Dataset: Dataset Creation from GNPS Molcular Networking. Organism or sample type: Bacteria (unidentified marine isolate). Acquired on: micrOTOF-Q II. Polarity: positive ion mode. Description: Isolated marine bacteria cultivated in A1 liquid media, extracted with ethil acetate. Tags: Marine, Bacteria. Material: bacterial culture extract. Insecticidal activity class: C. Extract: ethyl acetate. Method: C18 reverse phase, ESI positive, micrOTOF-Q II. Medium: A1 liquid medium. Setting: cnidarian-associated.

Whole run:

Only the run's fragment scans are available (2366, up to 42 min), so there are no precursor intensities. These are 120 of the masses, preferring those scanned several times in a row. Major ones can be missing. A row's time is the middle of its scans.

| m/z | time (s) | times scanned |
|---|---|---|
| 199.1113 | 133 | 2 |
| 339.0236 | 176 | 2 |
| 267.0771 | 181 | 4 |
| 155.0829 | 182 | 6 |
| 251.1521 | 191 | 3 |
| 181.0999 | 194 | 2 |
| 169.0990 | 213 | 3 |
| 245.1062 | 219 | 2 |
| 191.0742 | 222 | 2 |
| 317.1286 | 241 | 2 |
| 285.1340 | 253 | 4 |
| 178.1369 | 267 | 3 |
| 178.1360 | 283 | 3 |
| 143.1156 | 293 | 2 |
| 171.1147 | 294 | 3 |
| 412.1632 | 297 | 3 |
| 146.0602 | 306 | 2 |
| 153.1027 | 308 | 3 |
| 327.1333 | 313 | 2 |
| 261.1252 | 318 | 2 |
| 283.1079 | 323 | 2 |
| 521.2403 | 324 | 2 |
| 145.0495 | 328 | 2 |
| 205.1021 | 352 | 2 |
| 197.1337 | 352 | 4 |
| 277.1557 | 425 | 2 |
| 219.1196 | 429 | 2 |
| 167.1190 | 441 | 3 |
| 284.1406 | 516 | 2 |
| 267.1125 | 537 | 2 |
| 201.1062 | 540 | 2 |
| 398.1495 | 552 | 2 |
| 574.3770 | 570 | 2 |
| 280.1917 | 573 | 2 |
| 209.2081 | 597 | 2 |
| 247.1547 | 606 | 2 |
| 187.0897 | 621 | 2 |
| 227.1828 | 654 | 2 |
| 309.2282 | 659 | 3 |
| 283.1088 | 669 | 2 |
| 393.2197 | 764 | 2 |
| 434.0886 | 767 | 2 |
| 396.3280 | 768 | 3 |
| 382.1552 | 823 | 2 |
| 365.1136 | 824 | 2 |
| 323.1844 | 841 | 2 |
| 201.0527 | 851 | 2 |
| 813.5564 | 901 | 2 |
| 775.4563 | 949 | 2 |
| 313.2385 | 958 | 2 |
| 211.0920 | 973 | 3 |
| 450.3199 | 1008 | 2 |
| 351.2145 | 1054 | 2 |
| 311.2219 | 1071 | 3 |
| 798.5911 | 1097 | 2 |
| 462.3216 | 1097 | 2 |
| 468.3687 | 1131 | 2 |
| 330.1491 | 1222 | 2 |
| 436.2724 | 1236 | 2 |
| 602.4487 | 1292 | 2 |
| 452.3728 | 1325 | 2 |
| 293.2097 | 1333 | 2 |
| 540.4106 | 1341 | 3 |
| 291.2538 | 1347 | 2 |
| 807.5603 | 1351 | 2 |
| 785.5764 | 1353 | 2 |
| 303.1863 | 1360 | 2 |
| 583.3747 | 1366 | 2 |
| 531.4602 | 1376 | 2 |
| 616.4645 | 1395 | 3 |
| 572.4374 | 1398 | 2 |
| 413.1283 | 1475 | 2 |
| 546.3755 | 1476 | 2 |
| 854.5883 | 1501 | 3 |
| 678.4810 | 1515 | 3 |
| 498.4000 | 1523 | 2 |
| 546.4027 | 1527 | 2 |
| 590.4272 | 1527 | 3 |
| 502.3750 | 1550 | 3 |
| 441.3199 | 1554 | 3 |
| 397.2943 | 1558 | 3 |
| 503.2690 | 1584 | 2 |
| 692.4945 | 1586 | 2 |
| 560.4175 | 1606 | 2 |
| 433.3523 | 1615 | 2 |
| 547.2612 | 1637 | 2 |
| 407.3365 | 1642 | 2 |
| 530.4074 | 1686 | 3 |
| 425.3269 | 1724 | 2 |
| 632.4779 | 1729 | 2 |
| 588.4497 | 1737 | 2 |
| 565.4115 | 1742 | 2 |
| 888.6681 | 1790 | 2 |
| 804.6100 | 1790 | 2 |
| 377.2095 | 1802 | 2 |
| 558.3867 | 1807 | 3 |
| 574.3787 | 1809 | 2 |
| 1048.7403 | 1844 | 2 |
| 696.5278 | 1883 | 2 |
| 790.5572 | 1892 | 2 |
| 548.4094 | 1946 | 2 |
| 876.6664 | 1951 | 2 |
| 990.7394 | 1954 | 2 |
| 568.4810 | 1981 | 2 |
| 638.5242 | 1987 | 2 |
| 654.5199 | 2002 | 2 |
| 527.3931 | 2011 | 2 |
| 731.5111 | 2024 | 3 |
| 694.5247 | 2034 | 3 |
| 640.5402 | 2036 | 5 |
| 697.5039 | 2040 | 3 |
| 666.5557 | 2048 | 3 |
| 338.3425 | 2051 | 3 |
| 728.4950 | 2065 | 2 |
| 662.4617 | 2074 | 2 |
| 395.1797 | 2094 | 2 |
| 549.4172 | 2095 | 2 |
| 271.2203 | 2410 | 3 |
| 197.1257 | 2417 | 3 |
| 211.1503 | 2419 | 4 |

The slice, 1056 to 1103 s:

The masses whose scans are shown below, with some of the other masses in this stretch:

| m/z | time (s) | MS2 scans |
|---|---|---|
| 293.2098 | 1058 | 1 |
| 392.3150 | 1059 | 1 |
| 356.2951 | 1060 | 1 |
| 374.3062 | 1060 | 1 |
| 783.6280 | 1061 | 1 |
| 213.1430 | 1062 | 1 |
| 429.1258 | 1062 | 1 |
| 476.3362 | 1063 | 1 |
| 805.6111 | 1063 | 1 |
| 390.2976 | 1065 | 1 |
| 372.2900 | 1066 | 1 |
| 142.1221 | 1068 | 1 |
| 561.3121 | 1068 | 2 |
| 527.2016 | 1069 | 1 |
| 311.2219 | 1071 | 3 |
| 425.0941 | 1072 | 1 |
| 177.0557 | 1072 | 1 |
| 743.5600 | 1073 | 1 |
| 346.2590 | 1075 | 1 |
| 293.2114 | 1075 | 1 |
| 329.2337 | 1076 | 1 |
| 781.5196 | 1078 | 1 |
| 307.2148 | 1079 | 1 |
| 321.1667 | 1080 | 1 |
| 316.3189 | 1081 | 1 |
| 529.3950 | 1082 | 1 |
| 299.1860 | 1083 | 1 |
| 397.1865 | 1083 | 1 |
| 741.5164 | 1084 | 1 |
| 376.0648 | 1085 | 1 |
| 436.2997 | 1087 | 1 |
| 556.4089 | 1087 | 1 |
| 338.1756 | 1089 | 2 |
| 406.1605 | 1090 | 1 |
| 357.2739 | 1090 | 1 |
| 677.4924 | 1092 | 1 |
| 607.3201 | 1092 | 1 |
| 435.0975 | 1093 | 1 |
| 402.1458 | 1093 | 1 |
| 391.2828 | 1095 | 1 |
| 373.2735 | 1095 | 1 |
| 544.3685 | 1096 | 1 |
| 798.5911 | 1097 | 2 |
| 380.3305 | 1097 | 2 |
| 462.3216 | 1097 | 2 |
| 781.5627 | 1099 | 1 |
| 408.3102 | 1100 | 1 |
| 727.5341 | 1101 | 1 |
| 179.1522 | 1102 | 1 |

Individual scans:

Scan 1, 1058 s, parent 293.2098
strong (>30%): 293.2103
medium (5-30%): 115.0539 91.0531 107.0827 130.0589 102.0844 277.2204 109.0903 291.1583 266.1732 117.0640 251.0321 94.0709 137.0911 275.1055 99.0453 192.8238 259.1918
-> Fragments with one fitting formula: 91.0531 C7H7+. Commonly read as 91.0531 (benzyl or tropylium), though other structures fit.

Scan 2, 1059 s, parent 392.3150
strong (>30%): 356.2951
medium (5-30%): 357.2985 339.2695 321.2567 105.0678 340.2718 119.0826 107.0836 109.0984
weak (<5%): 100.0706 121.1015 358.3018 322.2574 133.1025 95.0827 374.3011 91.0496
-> Ion C24H42NO3+, likely [M+H]+ of C24H41NO3; structure open.
Structure candidates for C24H41NO3 [M+H]+, most likely first:
- 0.24 CC(CCC(N)=O)C1CCC2C3CCC4CC(O)CCC4(C)C3CC(O)C12C
- 0.11 CC(CCC(N)=O)C1CCC2C3C(O)CC4CC(O)CCC4(C)C3CCC12C
- 0.04 CC(CCC(N)=O)C1CCC2C3CC(O)C4CC(O)CCC4(C)C3CCC12C (in silico)
- 0.61 other
Peak formulas, by exact mass:
- m/z 321.2567 C24H33+
- m/z 356.2951 C24H38NO+

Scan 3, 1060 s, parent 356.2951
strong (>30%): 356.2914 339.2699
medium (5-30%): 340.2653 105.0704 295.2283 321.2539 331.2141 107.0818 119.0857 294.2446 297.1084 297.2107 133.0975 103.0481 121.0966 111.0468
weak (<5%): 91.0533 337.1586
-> Elutes with scan 2, and together they fit one molecule, C24H41NO3, as [M+H]+ there and [M+H-2H2O]+ here. The ion is then C24H38NO+.

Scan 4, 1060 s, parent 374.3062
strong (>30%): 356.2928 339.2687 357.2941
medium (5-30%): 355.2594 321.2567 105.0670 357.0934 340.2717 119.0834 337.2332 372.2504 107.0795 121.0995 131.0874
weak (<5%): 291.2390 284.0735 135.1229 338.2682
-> Comes out with scan 2, and together they fit one molecule, C24H41NO3, as [M+H]+ there and [M+H-H2O]+ here. That would make the ion C24H40NO2+.
Structure candidates, most likely first:
- 0.47 CC(CCC(N)=O)C1CCC2C3CC=C4CC(O)CCC4(C)C3CCC12C as [M+H]+
- 0.12 CC(CCC(N)=O)C1CCC2C3CCC4CC(O)CCC4(C)C3CC(O)C12C as [M+H-H2O]+
- 0.41 other
Peak formulas, by exact mass:
- m/z 321.2567 C24H33+
- m/z 339.2687 C24H35O+
- m/z 356.2928 C24H38NO+

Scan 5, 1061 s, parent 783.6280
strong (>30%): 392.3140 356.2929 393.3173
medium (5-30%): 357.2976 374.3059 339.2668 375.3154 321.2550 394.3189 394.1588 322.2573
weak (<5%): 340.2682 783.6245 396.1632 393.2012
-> Appears at about the same time as scan 2, and together they fit one molecule, C24H41NO3, as [M+H]+ there and [2M+H]+ here. That would make the ion C48H83N2O6+.
Peak formulas, by exact mass:
- m/z 321.2550 C24H33+
- m/z 322.2573 C16H36NO5+
- m/z 339.2668 C24H35O+
- m/z 356.2929 C24H38NO+
- m/z 374.3059 C24H40NO2+
- m/z 392.3140 C24H42NO3+
- m/z 783.6245 C48H83N2O6+ (precursor)

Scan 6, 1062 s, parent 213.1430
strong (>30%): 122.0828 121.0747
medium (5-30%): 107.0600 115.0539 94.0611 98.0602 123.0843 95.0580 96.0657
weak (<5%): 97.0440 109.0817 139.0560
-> Tentative formulas, best first: C11H21N2S+ 0.67. Top candidate: [M+H]+ of C11H20N2S. Assuming C11H21N2S+: assigned ions: 121.0747 C7H9N2+, 115.0539 C9H7+, 107.0600 C6H7N2+.

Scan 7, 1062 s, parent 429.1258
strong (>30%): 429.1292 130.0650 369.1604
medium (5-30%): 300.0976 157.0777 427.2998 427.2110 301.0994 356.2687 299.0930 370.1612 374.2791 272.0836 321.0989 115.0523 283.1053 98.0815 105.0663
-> Fragments with one fitting formula: 130.0650 C9H8N+. Commonly read as 130.0650 (indole methylene), though other structures fit.

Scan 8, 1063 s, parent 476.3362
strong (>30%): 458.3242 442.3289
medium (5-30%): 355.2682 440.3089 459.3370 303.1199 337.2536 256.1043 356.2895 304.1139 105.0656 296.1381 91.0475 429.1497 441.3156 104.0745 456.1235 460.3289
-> Best ion formula, uncertain: C28H46NO5+. This scan alone may not settle the call.
Peak formulas, by exact mass:
- m/z 458.3242 C28H44NO4+

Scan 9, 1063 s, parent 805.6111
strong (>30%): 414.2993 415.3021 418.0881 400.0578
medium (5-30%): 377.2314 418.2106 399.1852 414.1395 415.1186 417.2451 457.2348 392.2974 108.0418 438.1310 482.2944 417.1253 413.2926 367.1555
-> Comes out with scan 2, and the two masses fit one molecule, C24H41NO3, as [M+H]+ there and [2M+Na]+ here. The ion is then C48H82N2NaO6+.
Peak formulas, by exact mass:
- m/z 108.0418 C4H7NNaO+
- m/z 377.2314 C22H33O5+
- m/z 392.2974 C20H42NO6+
- m/z 414.2993 C26H40NO3+

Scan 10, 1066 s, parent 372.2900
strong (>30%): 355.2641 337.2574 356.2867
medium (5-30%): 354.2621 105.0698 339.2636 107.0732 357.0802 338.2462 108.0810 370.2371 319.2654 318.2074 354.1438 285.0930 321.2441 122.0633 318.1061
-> Best ion formula, uncertain: C24H38NO2+.

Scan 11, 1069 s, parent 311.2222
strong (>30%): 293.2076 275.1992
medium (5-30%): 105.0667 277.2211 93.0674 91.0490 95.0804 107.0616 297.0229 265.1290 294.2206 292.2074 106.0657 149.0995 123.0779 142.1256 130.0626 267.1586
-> Ion C18H31O4+, likely [M+H]+ of C18H30O4; structure open. Some main peaks are unassigned, so the spectrum may be mixed.

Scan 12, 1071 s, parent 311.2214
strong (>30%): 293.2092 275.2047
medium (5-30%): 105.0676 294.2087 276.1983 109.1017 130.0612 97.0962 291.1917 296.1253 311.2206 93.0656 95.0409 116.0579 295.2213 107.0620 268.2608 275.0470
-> Ion C18H31O4+, likely [M+H]+ of C18H30O4; structure open. This scan alone may not settle the call.
Peak formulas, by exact mass:
- m/z 109.1017 C8H13+
- m/z 293.2092 C18H29O3+
- m/z 311.2206 C18H31O4+ (precursor)

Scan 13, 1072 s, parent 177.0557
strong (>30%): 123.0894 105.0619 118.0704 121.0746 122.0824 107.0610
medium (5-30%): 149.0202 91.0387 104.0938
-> Best ion formula, uncertain: C10H9O3+. The call may need more than this one scan. Some main peaks are unassigned, so the spectrum may be mixed.

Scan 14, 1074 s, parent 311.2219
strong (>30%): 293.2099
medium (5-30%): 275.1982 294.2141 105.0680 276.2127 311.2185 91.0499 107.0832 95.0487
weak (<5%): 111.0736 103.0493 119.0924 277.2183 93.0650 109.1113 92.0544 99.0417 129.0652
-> Ion C18H31O4+, likely [M+H]+ of C18H30O4; structure open.
Peak formulas, by exact mass:
- m/z 95.0487 C6H7O+
- m/z 275.1982 C18H27O2+
- m/z 293.2099 C18H29O3+
- m/z 311.2185 C18H31O4+ (precursor)

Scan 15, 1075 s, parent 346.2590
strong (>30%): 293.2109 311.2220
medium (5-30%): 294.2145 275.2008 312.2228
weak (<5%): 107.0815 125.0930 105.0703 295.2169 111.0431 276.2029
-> Ion C18H36NO5+, likely [M+NH4]+ of C18H32O5; structure open. Class: Fatty Acyls.
Peak formulas, by exact mass:
- m/z 275.2008 C18H27O2+
- m/z 293.2109 C18H29O3+
- m/z 311.2220 C18H31O4+

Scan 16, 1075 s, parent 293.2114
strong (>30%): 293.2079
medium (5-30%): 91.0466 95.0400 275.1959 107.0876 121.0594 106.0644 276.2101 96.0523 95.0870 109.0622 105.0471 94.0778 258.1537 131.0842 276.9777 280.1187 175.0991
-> Best ion formula, uncertain: C18H29O3+. Possibly formed in the source.

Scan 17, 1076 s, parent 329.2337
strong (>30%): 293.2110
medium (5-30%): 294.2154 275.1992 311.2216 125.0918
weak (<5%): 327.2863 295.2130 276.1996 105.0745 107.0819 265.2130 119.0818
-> Appears at about the same time as scan 15, and together they fit one molecule, C18H32O5, as [M+NH4]+ there and [M+H]+ here. So this ion is probably C18H33O5+.
Peak formulas, by exact mass:
- m/z 275.1992 C18H27O2+
- m/z 293.2110 C18H29O3+
- m/z 311.2216 C18H31O4+

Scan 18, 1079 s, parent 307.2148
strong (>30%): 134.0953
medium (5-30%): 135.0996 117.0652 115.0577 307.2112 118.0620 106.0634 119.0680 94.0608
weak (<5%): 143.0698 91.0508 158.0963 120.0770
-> Fragments with one fitting formula: 134.0953 C9H12N+, 117.0652 C4H9N2O2+.

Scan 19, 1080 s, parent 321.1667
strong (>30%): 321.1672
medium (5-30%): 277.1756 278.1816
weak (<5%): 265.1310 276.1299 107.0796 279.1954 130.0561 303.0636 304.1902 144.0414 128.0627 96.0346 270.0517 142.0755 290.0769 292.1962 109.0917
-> Best ion formula, uncertain: C16H26NaO5+. Another ion of the same compound would help confirm this.
Peak formulas, by exact mass:
- m/z 277.1756 C15H26NaO3+
- m/z 321.1672 C16H26NaO5+ (precursor)

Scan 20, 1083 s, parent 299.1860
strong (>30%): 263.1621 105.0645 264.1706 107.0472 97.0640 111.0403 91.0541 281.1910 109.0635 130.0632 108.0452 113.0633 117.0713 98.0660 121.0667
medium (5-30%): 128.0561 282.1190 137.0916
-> Best ion formula, uncertain: C16H27O5+. Some main peaks are unassigned, so the spectrum may be mixed.

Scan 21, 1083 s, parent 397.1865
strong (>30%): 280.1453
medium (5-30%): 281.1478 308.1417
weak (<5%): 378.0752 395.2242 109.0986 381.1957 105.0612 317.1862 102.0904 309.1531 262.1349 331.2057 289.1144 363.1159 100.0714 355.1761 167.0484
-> [M+H]+ of C21H24N4O4; a weak lead is CC(C)CC(NC(=O)c1cc2c(cn1)[nH]c1ccccc12)C(=O)NC(C)C(=O)O or something close to it. Class: Carboxylic acids and derivatives.
Structure candidates for C21H24N4O4 [M+H]+, most likely first:
- 0.18 CC(C)CC(NC(=O)c1cc2c(cn1)[nH]c1ccccc12)C(=O)NC(C)C(=O)O
- 0.11 CCC(C)C(NC(=O)c1cc2c(cn1)[nH]c1ccccc12)C(=O)NC(C)C(=O)O
- 0.71 other
Peak formulas, by exact mass:
- m/z 280.1453 C19H20O2+•

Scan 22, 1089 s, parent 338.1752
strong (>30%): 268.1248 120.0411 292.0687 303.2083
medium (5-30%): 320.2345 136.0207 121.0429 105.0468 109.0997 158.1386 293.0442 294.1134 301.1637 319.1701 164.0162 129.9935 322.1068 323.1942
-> Fragments with one fitting formula: 158.1386 C6H16N5+.

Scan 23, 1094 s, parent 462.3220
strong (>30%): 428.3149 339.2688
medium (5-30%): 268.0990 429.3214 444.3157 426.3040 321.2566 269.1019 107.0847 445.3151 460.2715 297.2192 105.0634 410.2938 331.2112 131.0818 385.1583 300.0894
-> Best ion formula, uncertain: C27H44NO5+.

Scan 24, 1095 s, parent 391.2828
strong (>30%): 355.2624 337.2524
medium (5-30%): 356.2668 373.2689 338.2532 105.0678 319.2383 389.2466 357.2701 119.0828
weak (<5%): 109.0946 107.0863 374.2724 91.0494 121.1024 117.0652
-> Mass differences fit H2O to 373.2689. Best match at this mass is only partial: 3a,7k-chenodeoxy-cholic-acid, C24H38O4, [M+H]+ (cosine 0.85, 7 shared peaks).

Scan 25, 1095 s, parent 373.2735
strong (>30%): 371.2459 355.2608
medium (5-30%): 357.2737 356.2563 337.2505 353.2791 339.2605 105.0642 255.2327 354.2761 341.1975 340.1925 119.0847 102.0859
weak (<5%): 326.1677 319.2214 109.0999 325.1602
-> Best ion formula, uncertain: C24H37O3+. This scan alone may not settle the call. Some main peaks are unassigned, so the spectrum may be mixed.

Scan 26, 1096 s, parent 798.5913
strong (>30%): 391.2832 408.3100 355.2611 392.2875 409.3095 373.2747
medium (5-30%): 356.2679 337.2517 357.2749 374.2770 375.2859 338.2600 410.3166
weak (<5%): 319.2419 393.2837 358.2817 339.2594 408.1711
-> Composition C48H80NO8+; not identified further. Another ion of the same compound would help confirm this.
Peak formulas, by exact mass:
- m/z 319.2419 C24H31+
- m/z 337.2517 C24H33O+
- m/z 338.2600 C24H34O+•
- m/z 355.2611 C24H35O2+
- m/z 356.2679 C24H36O2+•
- m/z 357.2749 C24H37O2+
- m/z 373.2747 C27H35N+•
- m/z 375.2859 C24H39O3+
- m/z 391.2832 C24H39O4+
- m/z 393.2837 C20H41O7+
- m/z 408.3100 C24H42NO4+
- m/z 409.3095 C28H41O2+

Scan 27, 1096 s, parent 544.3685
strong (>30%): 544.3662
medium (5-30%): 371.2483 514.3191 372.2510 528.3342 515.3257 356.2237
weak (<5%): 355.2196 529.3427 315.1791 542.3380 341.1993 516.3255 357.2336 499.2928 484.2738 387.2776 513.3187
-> Tentative formulas, best first: C29H54NO6S+ 0.17.

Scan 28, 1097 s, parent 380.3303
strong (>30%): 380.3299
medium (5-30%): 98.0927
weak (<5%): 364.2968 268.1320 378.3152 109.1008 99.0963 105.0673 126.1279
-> Fragments with one fitting formula: 126.1279 C8H16N+, 109.1008 C8H13+.

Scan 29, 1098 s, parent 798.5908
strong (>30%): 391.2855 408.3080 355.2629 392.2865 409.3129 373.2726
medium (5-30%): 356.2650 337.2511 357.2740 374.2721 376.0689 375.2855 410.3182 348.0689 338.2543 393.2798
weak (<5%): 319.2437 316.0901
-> Composition C48H80NO8+; not identified further. Another ion of the same compound would help confirm this.
Peak formulas, by exact mass:
- m/z 337.2511 C24H33O+
- m/z 348.0689 C16H14NO8+
- m/z 355.2629 C24H35O2+
- m/z 373.2726 C24H37O3+
- m/z 375.2855 C24H39O3+
- m/z 391.2855 C27H37NO+•
- m/z 408.3080 C24H42NO4+

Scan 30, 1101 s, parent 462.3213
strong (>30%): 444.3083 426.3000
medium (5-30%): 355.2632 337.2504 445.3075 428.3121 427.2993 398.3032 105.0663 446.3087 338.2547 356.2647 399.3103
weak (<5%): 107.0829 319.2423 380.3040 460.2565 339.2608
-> Ion C27H44NO5+, likely [M+H]+ of C27H43NO5; structure open. Class: Steroids and steroid derivatives.
Structure candidates for C27H43NO5 [M+H]+, most likely first:
- 0.34 COC(=O)CNC(=O)CCC(C)C1CCC2C3C(O)CC4CC(=O)CCC4(C)C3CCC12C
- 0.03 COC(=O)CNC(=O)CCC(C)C1CCC2C3CCC4CC(=O)CCC4(C)C3CC(O)C12C (in silico)
- 0.63 other
Peak formulas, by exact mass:
- m/z 337.2504 C24H33O+
- m/z 355.2632 C24H35O2+
- m/z 398.3032 C26H40NO2+
- m/z 426.3000 C27H40NO3+
- m/z 444.3083 C27H42NO4+

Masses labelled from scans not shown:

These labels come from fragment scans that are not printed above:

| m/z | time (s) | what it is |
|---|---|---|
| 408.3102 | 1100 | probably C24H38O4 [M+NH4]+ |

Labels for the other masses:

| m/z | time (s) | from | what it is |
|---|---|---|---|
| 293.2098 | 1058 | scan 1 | unassigned |
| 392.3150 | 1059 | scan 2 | probably C24H41NO3 [M+H]+ |
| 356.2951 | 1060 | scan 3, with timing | probably [M+H-2H2O]+ of the molecule that gives 392.3150 (C24H41NO3) |
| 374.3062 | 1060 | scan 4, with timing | probably [M+H-H2O]+ of the molecule that gives 392.3150 (C24H41NO3) |
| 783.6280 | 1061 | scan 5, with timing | probably [2M+H]+ of the molecule that gives 392.3150 (C24H41NO3) |
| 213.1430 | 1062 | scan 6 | unassigned |
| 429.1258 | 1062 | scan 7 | unassigned |
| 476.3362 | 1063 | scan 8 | tentatively C28H46NO5+ |
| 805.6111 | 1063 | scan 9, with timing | probably [2M+Na]+ of the molecule that gives 392.3150 (C24H41NO3) |
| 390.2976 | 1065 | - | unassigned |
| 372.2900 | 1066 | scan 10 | tentatively C24H38NO2+ |
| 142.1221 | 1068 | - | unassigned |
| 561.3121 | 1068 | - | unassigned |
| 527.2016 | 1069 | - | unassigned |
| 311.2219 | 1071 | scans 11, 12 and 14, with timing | probably [M+H-H2O]+ of the molecule that gives 346.2590 (C18H32O5) |
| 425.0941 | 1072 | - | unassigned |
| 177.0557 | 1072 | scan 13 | tentatively C10H9O3+ (the spectrum may be mixed) |
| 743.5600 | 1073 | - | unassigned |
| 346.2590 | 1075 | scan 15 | probably C18H32O5 [M+NH4]+ |
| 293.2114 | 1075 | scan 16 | tentatively C18H29O3+ |
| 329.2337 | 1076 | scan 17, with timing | probably [M+H]+ of the molecule that gives 346.2590 (C18H32O5) |
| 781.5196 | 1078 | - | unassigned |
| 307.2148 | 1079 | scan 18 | unassigned |
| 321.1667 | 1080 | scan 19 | tentatively C16H26NaO5+ |
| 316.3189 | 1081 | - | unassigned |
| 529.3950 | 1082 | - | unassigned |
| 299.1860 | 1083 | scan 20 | tentatively C16H27O5+ (the spectrum may be mixed) |
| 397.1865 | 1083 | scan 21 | tentatively CC(C)CC(NC(=O)c1cc2c(cn1)[nH]c1ccccc12)C(=O)NC(C)C(=O)O or an isomer, C21H24N4O4 [M+H]+ |
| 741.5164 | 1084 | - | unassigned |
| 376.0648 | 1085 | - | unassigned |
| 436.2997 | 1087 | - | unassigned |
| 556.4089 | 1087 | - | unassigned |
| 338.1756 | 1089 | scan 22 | unassigned |
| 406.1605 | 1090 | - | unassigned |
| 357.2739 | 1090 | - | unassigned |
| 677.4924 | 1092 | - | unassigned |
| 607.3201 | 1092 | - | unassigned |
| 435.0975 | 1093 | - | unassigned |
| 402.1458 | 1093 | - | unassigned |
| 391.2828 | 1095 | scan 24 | unassigned |
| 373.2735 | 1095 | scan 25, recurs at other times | tentatively C24H37O3+ (the spectrum may be mixed) (perhaps background, or a peak's tail) |
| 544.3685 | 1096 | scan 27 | unassigned |
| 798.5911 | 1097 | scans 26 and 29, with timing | probably [2M+NH4]+ of the molecule that gives 408.3102 (C24H38O4) |
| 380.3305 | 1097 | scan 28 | unassigned |
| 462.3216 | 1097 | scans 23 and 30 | probably C27H43NO5 [M+H]+ |
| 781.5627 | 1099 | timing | probably [2M+H]+ of the molecule that gives 408.3102 (C24H38O4) |
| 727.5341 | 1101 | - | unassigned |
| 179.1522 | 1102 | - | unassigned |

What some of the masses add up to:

- At 1059 s, 5 masses probably come from one molecule, C24H41NO3: 392.3150 [M+H]+, 374.3062 [M+H-H2O]+, 356.2951 [M+H-2H2O]+, 783.6280 [2M+H]+ and 805.6111 [2M+Na]+.
- At 1075 s, 3 masses probably come from one molecule, C18H32O5: 346.2590 [M+NH4]+, 329.2337 [M+H]+ and 311.2219 [M+H-H2O]+.
- At 1100 s, 3 masses probably come from one molecule, C24H38O4: 408.3102 [M+NH4]+, 781.5627 [2M+H]+ and 798.5911 [2M+NH4]+.